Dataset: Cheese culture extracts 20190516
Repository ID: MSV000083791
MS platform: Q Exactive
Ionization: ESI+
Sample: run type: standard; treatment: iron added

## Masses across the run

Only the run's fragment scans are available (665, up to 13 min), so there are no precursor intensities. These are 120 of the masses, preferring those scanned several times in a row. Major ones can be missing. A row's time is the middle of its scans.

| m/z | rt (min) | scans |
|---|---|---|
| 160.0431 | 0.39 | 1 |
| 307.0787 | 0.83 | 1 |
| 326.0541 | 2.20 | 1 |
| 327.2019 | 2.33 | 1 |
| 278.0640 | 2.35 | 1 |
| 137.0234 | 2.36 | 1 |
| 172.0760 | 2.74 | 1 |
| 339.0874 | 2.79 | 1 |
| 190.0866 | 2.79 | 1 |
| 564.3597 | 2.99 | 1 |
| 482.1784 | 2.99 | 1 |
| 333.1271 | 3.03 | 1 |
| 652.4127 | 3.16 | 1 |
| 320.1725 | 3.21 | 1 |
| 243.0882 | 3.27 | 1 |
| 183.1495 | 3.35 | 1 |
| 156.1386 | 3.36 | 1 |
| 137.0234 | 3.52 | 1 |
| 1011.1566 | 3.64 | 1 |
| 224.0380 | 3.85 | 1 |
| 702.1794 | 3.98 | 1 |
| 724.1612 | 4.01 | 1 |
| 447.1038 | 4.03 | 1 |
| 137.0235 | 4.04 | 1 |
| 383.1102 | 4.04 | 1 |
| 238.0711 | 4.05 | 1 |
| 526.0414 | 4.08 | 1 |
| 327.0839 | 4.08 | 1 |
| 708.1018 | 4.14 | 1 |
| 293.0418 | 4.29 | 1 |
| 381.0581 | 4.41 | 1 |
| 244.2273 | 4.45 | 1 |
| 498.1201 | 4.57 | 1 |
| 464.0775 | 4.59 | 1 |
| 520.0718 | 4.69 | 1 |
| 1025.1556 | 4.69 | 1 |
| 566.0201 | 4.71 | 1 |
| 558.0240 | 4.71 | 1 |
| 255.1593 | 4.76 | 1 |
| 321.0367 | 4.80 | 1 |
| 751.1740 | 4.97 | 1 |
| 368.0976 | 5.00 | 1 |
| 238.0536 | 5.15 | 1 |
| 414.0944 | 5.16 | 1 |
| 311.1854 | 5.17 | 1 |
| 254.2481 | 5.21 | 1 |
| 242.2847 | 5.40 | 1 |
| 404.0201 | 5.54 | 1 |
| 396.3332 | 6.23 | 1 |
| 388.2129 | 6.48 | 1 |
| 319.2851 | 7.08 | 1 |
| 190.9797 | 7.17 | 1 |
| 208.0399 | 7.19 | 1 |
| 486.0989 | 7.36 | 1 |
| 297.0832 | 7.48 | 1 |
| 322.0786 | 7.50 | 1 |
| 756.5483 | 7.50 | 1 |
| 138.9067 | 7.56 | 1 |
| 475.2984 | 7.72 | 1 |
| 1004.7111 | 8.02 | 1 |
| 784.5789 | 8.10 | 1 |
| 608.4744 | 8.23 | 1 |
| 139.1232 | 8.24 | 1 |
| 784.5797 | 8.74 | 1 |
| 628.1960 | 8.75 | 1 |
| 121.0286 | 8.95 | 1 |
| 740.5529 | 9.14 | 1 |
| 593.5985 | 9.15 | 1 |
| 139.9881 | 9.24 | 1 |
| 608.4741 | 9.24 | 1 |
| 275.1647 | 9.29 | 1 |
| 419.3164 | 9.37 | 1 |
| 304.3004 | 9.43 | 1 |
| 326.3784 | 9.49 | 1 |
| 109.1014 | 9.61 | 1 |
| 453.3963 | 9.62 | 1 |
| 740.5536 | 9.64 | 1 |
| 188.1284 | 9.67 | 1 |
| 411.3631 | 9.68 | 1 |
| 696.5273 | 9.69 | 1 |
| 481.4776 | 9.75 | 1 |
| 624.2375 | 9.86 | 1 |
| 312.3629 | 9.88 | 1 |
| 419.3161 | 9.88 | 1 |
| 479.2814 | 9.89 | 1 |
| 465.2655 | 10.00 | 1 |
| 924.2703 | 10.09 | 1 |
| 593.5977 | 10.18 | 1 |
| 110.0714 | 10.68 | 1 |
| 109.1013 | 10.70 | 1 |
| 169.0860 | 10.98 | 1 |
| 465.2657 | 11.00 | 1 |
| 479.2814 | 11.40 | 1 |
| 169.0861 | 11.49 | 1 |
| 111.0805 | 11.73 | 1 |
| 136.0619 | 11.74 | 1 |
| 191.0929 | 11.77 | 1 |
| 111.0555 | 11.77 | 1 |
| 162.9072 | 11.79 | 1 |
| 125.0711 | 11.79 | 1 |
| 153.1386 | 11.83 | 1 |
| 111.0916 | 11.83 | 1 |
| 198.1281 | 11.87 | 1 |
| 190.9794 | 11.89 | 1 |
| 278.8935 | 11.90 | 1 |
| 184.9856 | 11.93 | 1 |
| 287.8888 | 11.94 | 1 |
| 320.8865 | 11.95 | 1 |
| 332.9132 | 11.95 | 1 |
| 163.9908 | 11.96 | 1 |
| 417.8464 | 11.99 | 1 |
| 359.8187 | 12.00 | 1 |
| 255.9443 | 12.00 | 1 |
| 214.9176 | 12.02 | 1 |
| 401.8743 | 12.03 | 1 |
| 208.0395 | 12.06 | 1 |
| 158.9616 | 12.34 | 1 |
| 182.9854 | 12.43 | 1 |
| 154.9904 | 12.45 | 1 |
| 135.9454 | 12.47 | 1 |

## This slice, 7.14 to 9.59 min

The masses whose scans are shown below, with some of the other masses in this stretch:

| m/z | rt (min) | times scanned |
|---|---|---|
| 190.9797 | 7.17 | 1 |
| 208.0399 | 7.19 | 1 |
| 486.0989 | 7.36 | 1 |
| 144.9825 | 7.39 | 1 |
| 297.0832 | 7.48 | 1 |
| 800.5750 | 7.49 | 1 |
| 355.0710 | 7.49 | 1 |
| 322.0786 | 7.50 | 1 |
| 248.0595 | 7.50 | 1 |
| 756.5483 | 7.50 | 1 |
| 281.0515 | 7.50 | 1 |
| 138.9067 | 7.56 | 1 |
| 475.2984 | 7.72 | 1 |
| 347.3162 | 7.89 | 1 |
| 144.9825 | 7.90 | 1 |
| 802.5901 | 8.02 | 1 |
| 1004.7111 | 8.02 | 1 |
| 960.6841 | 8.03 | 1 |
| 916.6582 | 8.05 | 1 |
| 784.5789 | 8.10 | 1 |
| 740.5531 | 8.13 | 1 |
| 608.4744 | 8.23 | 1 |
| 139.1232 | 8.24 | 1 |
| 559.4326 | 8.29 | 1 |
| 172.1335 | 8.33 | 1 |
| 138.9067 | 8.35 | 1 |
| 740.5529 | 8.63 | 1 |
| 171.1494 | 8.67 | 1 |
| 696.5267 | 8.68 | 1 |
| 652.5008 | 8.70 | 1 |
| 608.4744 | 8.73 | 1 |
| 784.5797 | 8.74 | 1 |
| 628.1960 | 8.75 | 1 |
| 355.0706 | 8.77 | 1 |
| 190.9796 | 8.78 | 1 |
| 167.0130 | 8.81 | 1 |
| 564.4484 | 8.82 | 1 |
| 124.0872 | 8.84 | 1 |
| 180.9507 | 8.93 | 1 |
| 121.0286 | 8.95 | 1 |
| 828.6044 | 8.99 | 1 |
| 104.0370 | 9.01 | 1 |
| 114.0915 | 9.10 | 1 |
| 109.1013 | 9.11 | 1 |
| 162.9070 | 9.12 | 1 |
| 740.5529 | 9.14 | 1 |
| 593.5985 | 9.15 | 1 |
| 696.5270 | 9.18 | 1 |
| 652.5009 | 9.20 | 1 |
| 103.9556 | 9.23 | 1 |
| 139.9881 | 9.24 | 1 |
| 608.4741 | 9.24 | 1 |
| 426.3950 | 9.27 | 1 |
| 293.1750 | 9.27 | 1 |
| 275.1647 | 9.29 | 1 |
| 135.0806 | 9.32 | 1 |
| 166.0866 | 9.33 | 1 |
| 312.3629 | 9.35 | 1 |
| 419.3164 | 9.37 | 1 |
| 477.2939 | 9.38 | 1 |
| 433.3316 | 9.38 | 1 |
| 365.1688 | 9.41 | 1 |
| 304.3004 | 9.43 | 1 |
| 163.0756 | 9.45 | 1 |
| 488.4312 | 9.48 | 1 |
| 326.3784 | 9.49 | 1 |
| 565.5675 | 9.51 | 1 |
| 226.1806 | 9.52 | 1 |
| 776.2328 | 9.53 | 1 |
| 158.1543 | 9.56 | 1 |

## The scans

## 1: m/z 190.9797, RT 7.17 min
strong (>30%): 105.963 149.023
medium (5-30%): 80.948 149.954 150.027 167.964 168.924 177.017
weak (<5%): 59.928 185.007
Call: Likely inorganic or metal-containing ion.

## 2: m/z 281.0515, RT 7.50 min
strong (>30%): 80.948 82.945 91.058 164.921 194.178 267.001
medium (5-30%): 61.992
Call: Likely inorganic or metal-containing ion.

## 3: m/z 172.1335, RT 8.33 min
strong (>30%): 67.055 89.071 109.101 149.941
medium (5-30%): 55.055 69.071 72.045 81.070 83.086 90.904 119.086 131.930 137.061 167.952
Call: C9H18NO2+; most likely C9H17NO2 as [M+H]+. No structure assigned.
Peaks:
- 55.055 = C4H7+
- 67.055 = C5H7+
- 69.071 = C5H9+
- 72.045 = C3H6NO+
- 81.070 = C6H9+
- 83.086 = C6H11+
- 109.101 = C8H13+
- 119.086 = C9H11+

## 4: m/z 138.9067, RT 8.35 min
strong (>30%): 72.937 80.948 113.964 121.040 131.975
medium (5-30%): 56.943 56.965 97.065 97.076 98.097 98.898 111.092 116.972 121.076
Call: Likely inorganic or metal-containing ion.

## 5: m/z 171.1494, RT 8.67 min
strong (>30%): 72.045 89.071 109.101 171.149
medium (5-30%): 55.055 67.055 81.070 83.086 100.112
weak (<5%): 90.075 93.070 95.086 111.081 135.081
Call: C9H19N2O+; most likely C9H18N2O as [M+H]+. No structure assigned.
Peaks:
- 55.055 = C4H7+
- 67.055 = C5H7+
- 72.045 = C3H6NO+
- 81.070 = C6H9+
- 83.086 = C6H11+
- 89.071 = C3H9N2O+
- 93.070 = C7H9+
- 95.086 = C7H11+
- 100.112 = C6H14N+
- 109.101 = C8H13+
- 111.081 = C7H11O+
- 171.149 = C9H19N2O+ precursor

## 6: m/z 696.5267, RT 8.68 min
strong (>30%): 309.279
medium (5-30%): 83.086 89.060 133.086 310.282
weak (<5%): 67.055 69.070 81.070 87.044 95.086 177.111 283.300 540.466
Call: [M+NH4]+ of C36H70O11; a weak lead is CCCCCCCCC=CCCCCCCCC(=O)OCCOCCOCCOCCOCCOCCOCCOCCOCCO or something close to it. Likely class: Fatty Acyls.
Candidates for C36H70O11 [M+NH4]+, with the chance of each:
- CCCCCCCCC=CCCCCCCCC(=O)OCCOCCOCCOCCOCCOCCOCCOCCOCCO: 38%
- none of these: 62%
Peaks:
- 81.070 = C6H9+
- 83.086 = C6H11+
- 89.060 = C4H9O2+
- 133.086 = C6H13O3+
- 309.279 = C20H37O2+

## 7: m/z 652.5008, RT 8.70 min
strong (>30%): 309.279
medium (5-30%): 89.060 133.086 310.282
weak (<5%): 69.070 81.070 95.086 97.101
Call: [M+NH4]+ of C34H66O10; a weak lead is CCCCCCCCC=CCCCCCCCC(=O)OCCOCCOCCOCCOCCOCCOCCOCCO or something close to it. Likely class: Fatty Acyls.
Candidates for C34H66O10 [M+NH4]+, with the chance of each:
- CCCCCCCCC=CCCCCCCCC(=O)OCCOCCOCCOCCOCCOCCOCCOCCO: 35%
- none of these: 65%
Peaks:
- 309.279 = C20H37O2+

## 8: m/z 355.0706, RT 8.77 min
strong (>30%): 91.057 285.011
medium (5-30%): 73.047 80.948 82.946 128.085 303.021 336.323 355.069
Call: Likely siloxane background ion.

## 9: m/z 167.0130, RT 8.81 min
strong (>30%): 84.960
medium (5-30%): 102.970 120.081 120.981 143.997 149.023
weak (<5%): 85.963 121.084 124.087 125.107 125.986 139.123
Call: Likely calcium adduct ion: CaC5H7N2O2+.

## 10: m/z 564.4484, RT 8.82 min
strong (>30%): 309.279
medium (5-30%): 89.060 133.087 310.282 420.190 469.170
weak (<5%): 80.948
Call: Likely CCCCCCCCC=CCCCCCCCC(=O)OCCOCCOCCOCCOCCOCCO or a close isomer (C30H58O8, [M+NH4]+). Likely class: Fatty Acyls.
Peaks:
- 309.279 = C20H37O2+

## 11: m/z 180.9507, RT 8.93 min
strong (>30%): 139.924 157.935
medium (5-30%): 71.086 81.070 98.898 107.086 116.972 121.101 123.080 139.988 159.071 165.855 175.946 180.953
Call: Likely inorganic or metal-containing ion.

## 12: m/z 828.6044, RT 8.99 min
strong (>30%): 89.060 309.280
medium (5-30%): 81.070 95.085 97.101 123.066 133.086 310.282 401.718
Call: [M+NH4]+ of C42H82O14; a weak lead is CCCCCCCCC=CCCCCCCCC(=O)OCCOCCOCCOCCOCCOCCOCCOCCOCCOCCOCCOCCO or something close to it.
Candidates for C42H82O14 [M+NH4]+, with the chance of each:
- CCCCCCCCC=CCCCCCCCC(=O)OCCOCCOCCOCCOCCOCCOCCOCCOCCOCCOCCOCCO: 39%
- none of these: 61%
Peaks:
- 81.070 = C6H9+
- 89.060 = C4H9O2+
- 95.085 = C7H11+
- 97.101 = C7H13+
- 123.066 = C4H11O4+
- 133.086 = C6H13O3+
- 309.280 = C20H37O2+

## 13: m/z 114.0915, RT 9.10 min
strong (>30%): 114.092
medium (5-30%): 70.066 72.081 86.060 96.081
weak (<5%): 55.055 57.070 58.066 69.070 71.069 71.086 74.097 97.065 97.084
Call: C6H12NO+; most likely C6H11NO as [M+H]+. No structure assigned. This scan alone may not settle the call.
Peaks:
- 55.055 = C4H7+
- 57.070 = C4H9+
- 58.066 = C3H8N+
- 69.070 = C5H9+
- 70.066 = C4H8N+
- 71.086 = C5H11+
- 72.081 = C4H10N+
- 86.060 = C4H8NO+
- 96.081 = C6H10N+
- 97.065 = C6H9O+
- 114.092 = C6H12NO+ precursor

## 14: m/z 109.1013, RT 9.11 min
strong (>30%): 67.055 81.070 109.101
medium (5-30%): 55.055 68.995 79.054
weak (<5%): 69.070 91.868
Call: Ion formula C8H13+; adduct and structure open. Possibly formed in the source.
Peaks:
- 55.055 = C4H7+
- 67.055 = C5H7+
- 79.054 = C6H7+
- 81.070 = C6H9+
- 109.101 = C8H13+ precursor

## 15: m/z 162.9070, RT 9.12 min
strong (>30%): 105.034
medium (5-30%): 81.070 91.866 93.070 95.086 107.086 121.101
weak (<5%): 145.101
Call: Formula: undetermined. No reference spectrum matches.

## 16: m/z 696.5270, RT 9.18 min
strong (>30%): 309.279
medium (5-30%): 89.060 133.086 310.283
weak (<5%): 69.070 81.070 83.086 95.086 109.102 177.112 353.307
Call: [M+NH4]+ of C36H70O11; a weak lead is CCCCCCCCC=CCCCCCCCC(=O)OCCOCCOCCOCCOCCOCCOCCOCCOCCO or something close to it. Likely class: Fatty Acyls.
Candidates for C36H70O11 [M+NH4]+, with the chance of each:
- CCCCCCCCC=CCCCCCCCC(=O)OCCOCCOCCOCCOCCOCCOCCOCCOCCO: 38%
- none of these: 62%
Peaks:
- 89.060 = C4H9O2+
- 133.086 = C6H13O3+
- 309.279 = C20H37O2+

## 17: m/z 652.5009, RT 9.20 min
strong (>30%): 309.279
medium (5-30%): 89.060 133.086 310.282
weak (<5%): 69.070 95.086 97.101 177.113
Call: [M+NH4]+ of C34H66O10; a weak lead is CCCCCCCCC=CCCCCCCCC(=O)OCCOCCOCCOCCOCCOCCOCCOCCO or something close to it. Likely class: Fatty Acyls.
Candidates for C34H66O10 [M+NH4]+, with the chance of each:
- CCCCCCCCC=CCCCCCCCC(=O)OCCOCCOCCOCCOCCOCCOCCOCCO: 35%
- none of these: 65%
Peaks:
- 309.279 = C20H37O2+

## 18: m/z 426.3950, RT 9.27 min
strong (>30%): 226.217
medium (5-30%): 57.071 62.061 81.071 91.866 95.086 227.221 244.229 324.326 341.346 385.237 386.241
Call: C26H52NO3+; most likely C26H51NO3 as [M+H]+. No structure assigned. Likely class: Fatty Acyls.
Candidates for C26H51NO3 [M+H]+, with the chance of each:
- 2-(dodecanoylamino)ethyl dodecanoate, CCCCCCCCCCCC(=O)NCCOC(=O)CCCCCCCCCCC: 14%
- CCCCCCCCCCCC(=O)N(CCO)C(=O)CCCCCCCCCCC (in silico): 8%
- none of these: 78%
Peaks:
- 57.071 = C4H9+
- 62.061 = C2H8NO+
- 81.071 = C6H9+
- 95.086 = C7H11+
- 226.217 = C14H28NO+
- 324.326 = C21H42NO+

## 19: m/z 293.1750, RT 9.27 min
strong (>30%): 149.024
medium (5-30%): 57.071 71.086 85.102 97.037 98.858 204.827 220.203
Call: C17H25O4+; most likely C17H24O4 as [M+H]+. No structure assigned. Likely class: Benzene and substituted derivatives.
Candidates for C17H24O4 [M+H]+, with the chance of each:
- monoisononyl phthalate, CC(C)CCCCCCOC(=O)c1ccccc1C(=O)O: 18%
- 2-nonoxycarbonylbenzoic acid, CCCCCCCCCOC(=O)c1ccccc1C(=O)O: 17%
- none of these: 65%
Peaks:
- 57.071 = C4H9+
- 71.086 = C5H11+
- 85.102 = C6H13+
- 149.024 = C8H5O3+

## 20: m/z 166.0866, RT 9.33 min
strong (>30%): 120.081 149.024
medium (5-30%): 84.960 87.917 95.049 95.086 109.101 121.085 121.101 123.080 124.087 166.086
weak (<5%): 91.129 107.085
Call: C9H12NO2+; most likely C9H11NO2 as [M+H]+. No structure assigned.

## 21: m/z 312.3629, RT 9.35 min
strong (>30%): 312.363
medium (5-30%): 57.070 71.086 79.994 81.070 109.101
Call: Ion formula C21H46N+; adduct and structure open.

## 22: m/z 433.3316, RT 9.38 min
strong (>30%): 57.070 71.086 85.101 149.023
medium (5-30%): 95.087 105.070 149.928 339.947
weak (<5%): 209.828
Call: C27H45O4+; most likely C27H44O4 as [M+H]+. No structure assigned. Likely class: Benzene and substituted derivatives.
Candidates for C27H44O4 [M+H]+, with the chance of each:
- CC(C)CCCCCCCOC(=O)c1ccccc1C(=O)OCCCCCCC(C)C: 14%
- 2-O-decyl 1-O-nonyl benzene-1,2-dicarboxylate, CCCCCCCCCCOC(=O)c1ccccc1C(=O)OCCCCCCCCC: 9%
- none of these: 77%
Peaks:
- 57.070 = C4H9+
- 71.086 = C5H11+
- 85.101 = C6H13+
- 105.070 = C8H9+
- 149.023 = C8H5O3+

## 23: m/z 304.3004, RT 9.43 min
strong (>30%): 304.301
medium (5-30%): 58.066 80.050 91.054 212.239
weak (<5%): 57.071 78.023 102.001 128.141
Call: [M]+ of C21H38N; a weak lead is Benzododecinium, CCCCCCCCCCCC[N+](C)(C)Cc1ccccc1 or something close to it.
Candidates for C21H38N [M]+, with the chance of each:
- Benzododecinium, CCCCCCCCCCCC[N+](C)(C)Cc1ccccc1: 34%
- Cetylpyridinium, CCCCCCCCCCCCCCCC[n+]1ccccc1: 6%
- none of these: 60%
Peaks:
- 57.071 = C4H9+
- 58.066 = C3H8N+
- 80.050 = C5H6N+
- 91.054 = C7H7+
- 304.301 = C21H38N+ precursor

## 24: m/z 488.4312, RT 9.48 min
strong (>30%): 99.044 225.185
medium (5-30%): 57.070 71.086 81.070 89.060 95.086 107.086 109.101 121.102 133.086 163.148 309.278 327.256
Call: C28H58NO5+; most likely C28H54O5 as [M+NH4]+. No structure assigned.
Peaks:
- 57.070 = C4H9+
- 71.086 = C5H11+
- 81.070 = C6H9+
- 95.086 = C7H11+
- 99.044 = C5H7O2+
- 107.086 = C8H11+
- 109.101 = C8H13+
- 121.102 = C9H13+
- 163.148 = C12H19+
- 225.185 = C14H25O2+

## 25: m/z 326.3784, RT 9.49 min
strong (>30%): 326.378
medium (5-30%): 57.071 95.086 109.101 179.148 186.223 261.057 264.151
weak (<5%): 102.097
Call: Tentative composition C22H48N+.

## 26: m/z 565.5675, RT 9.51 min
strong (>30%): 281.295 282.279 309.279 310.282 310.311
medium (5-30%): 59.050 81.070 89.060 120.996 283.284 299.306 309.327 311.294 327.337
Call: C36H73N2O2+; most likely C36H72N2O2 as [M+H]+. No structure assigned.
Candidates for C36H72N2O2 [M+H]+, with the chance of each:
- N-[2-(hexadecanoylamino)ethyl]octadecanamide, CCCCCCCCCCCCCCCCCC(=O)NCCNC(=O)CCCCCCCCCCCCCCC: 48%
- none of these: 52%
Peaks:
- 59.050 = C3H7O+
- 81.070 = C6H9+
- 281.295 = C18H37N2+
- 282.279 = C18H36NO+
- 299.306 = C18H39N2O+
- 309.279 = C20H37O2+
- 309.327 = C20H41N2+
- 310.311 = C20H40NO+
- 327.337 = C20H43N2O+

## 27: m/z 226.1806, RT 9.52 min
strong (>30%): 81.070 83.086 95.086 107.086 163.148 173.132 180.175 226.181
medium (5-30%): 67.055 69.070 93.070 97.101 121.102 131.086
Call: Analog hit: FA 13:1;O2 | [M+H-H2O]+ | delta -0.9840 | +HN -O. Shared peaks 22, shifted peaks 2. Ion formula C13H24NO2+. The formula is firmer than the structure.
Peaks:
- 67.055 = C5H7+
- 69.070 = C5H9+
- 81.070 = C6H9+
- 83.086 = C6H11+
- 93.070 = C7H9+
- 95.086 = C7H11+
- 97.101 = C7H13+
- 107.086 = C8H11+
- 121.102 = C9H13+
- 163.148 = C12H19+
- 180.175 = C12H22N+
- 226.181 = C13H24NO2+ precursor

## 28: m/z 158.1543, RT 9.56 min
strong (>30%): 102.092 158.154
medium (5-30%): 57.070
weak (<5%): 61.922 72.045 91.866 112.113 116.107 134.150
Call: C9H20NO+; most likely C9H19NO as [M+H]+. No structure assigned.
Peaks:
- 57.070 = C4H9+
- 72.045 = C3H6NO+
- 102.092 = C5H12NO+
- 112.113 = C7H14N+
- 116.107 = C6H14NO+
- 158.154 = C9H20NO+ precursor

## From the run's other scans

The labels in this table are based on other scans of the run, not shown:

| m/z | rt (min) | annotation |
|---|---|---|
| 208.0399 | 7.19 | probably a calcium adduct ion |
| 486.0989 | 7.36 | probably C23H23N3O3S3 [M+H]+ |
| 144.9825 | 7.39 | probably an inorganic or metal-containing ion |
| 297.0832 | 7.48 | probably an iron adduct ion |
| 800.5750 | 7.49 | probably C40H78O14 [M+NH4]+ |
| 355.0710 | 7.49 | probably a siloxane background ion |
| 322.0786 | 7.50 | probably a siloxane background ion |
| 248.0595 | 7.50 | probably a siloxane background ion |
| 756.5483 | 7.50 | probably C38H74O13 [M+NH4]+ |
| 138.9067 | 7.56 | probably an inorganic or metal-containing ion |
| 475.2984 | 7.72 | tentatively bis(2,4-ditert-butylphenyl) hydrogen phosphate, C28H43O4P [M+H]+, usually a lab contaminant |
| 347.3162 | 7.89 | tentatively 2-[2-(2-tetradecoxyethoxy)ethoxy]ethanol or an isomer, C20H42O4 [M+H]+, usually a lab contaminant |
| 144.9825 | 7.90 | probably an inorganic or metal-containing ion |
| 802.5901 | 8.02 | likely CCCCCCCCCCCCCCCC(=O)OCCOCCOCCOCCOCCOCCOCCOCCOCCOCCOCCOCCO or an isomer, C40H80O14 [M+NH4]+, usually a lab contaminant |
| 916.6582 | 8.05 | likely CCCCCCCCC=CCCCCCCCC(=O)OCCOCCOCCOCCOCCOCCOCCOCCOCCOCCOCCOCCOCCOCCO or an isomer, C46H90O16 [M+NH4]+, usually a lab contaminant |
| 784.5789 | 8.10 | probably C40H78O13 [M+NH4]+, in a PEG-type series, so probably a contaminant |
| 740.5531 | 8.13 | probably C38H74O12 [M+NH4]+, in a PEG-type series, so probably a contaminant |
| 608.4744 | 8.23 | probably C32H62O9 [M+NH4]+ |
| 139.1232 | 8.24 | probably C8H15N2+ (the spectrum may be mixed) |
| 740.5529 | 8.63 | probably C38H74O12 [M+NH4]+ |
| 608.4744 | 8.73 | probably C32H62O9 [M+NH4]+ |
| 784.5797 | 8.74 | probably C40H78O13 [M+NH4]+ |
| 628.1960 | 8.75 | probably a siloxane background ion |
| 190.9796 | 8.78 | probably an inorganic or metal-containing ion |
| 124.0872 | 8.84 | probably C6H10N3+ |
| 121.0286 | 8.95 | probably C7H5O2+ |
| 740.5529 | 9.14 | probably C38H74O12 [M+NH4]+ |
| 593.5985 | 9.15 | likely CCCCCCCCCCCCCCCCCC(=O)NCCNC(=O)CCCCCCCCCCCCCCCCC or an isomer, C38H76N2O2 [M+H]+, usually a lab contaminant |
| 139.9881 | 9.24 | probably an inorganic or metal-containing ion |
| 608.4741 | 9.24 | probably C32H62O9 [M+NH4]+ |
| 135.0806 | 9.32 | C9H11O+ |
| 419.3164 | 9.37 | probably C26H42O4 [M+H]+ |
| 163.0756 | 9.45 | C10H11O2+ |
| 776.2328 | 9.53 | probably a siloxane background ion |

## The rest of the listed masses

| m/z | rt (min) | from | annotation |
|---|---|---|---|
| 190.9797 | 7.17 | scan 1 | probably an inorganic or metal-containing ion |
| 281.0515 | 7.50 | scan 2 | probably an inorganic or metal-containing ion |
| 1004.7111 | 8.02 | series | probably an ethoxylated polymer, in a series with steps of C2H4O |
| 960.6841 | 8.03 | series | probably an ethoxylated polymer, in a series with steps of C2H4O |
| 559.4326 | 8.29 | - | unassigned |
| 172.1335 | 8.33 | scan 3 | probably C9H17NO2 [M+H]+ |
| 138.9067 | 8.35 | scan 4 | probably an inorganic or metal-containing ion |
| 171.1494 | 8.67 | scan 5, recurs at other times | probably C9H18N2O [M+H]+ (perhaps background, or a peak's tail) |
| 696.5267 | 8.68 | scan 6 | tentatively CCCCCCCCC=CCCCCCCCC(=O)OCCOCCOCCOCCOCCOCCOCCOCCOCCO or an isomer, C36H70O11 [M+NH4]+, usually a lab contaminant |
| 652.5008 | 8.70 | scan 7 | tentatively CCCCCCCCC=CCCCCCCCC(=O)OCCOCCOCCOCCOCCOCCOCCOCCO or an isomer, C34H66O10 [M+NH4]+, usually a lab contaminant |
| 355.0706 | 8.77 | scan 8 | probably a siloxane background ion |
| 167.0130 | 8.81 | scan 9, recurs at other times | probably a calcium adduct ion (perhaps background, or a peak's tail) |
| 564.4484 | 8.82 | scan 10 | likely CCCCCCCCC=CCCCCCCCC(=O)OCCOCCOCCOCCOCCOCCO or an isomer, C30H58O8 [M+NH4]+, usually a lab contaminant |
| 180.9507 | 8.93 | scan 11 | probably an inorganic or metal-containing ion |
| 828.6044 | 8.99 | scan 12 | tentatively CCCCCCCCC=CCCCCCCCC(=O)OCCOCCOCCOCCOCCOCCOCCOCCOCCOCCOCCOCCO or an isomer, C42H82O14 [M+NH4]+, usually a lab contaminant |
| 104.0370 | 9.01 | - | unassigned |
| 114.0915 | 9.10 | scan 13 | probably C6H11NO [M+H]+ |
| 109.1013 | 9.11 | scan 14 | C8H13+ |
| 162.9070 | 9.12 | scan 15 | unassigned |
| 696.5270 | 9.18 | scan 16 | tentatively CCCCCCCCC=CCCCCCCCC(=O)OCCOCCOCCOCCOCCOCCOCCOCCOCCO or an isomer, C36H70O11 [M+NH4]+, usually a lab contaminant |
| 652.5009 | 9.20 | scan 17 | tentatively CCCCCCCCC=CCCCCCCCC(=O)OCCOCCOCCOCCOCCOCCOCCOCCO or an isomer, C34H66O10 [M+NH4]+, usually a lab contaminant |
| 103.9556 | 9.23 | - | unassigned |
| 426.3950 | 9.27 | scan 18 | probably C26H51NO3 [M+H]+ |
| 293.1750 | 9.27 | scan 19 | probably C17H24O4 [M+H]+ |
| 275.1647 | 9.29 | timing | probably [M+H-H2O]+ of the molecule that gives 293.1750 (C17H24O4) |
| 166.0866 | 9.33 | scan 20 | probably C9H11NO2 [M+H]+ |
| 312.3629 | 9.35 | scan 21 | probably C21H46N+ |
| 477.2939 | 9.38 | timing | probably [M+2Na-H]+ of the molecule that gives 433.3316 (C27H44O4) |
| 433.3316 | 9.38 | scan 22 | probably C27H44O4 [M+H]+ |
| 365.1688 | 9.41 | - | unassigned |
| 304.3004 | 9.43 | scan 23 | tentatively Benzododecinium or an isomer, C21H38N [M]+, usually a lab contaminant |
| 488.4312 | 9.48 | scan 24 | probably C28H54O5 [M+NH4]+ |
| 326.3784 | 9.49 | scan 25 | tentatively C22H48N+ |
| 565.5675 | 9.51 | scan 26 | probably C36H72N2O2 [M+H]+ |
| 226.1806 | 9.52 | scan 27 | C13H24NO2+ |
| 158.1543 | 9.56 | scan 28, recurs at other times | probably C9H19NO [M+H]+ (perhaps background, or a peak's tail) |

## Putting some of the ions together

- At 9.27 min, 2 masses probably come from one molecule, C17H24O4: 293.1750 [M+H]+ and 275.1647 [M+H-H2O]+.
- At 9.38 min, 2 masses probably come from one molecule, C27H44O4: 433.3316 [M+H]+ and 477.2939 [M+2Na-H]+.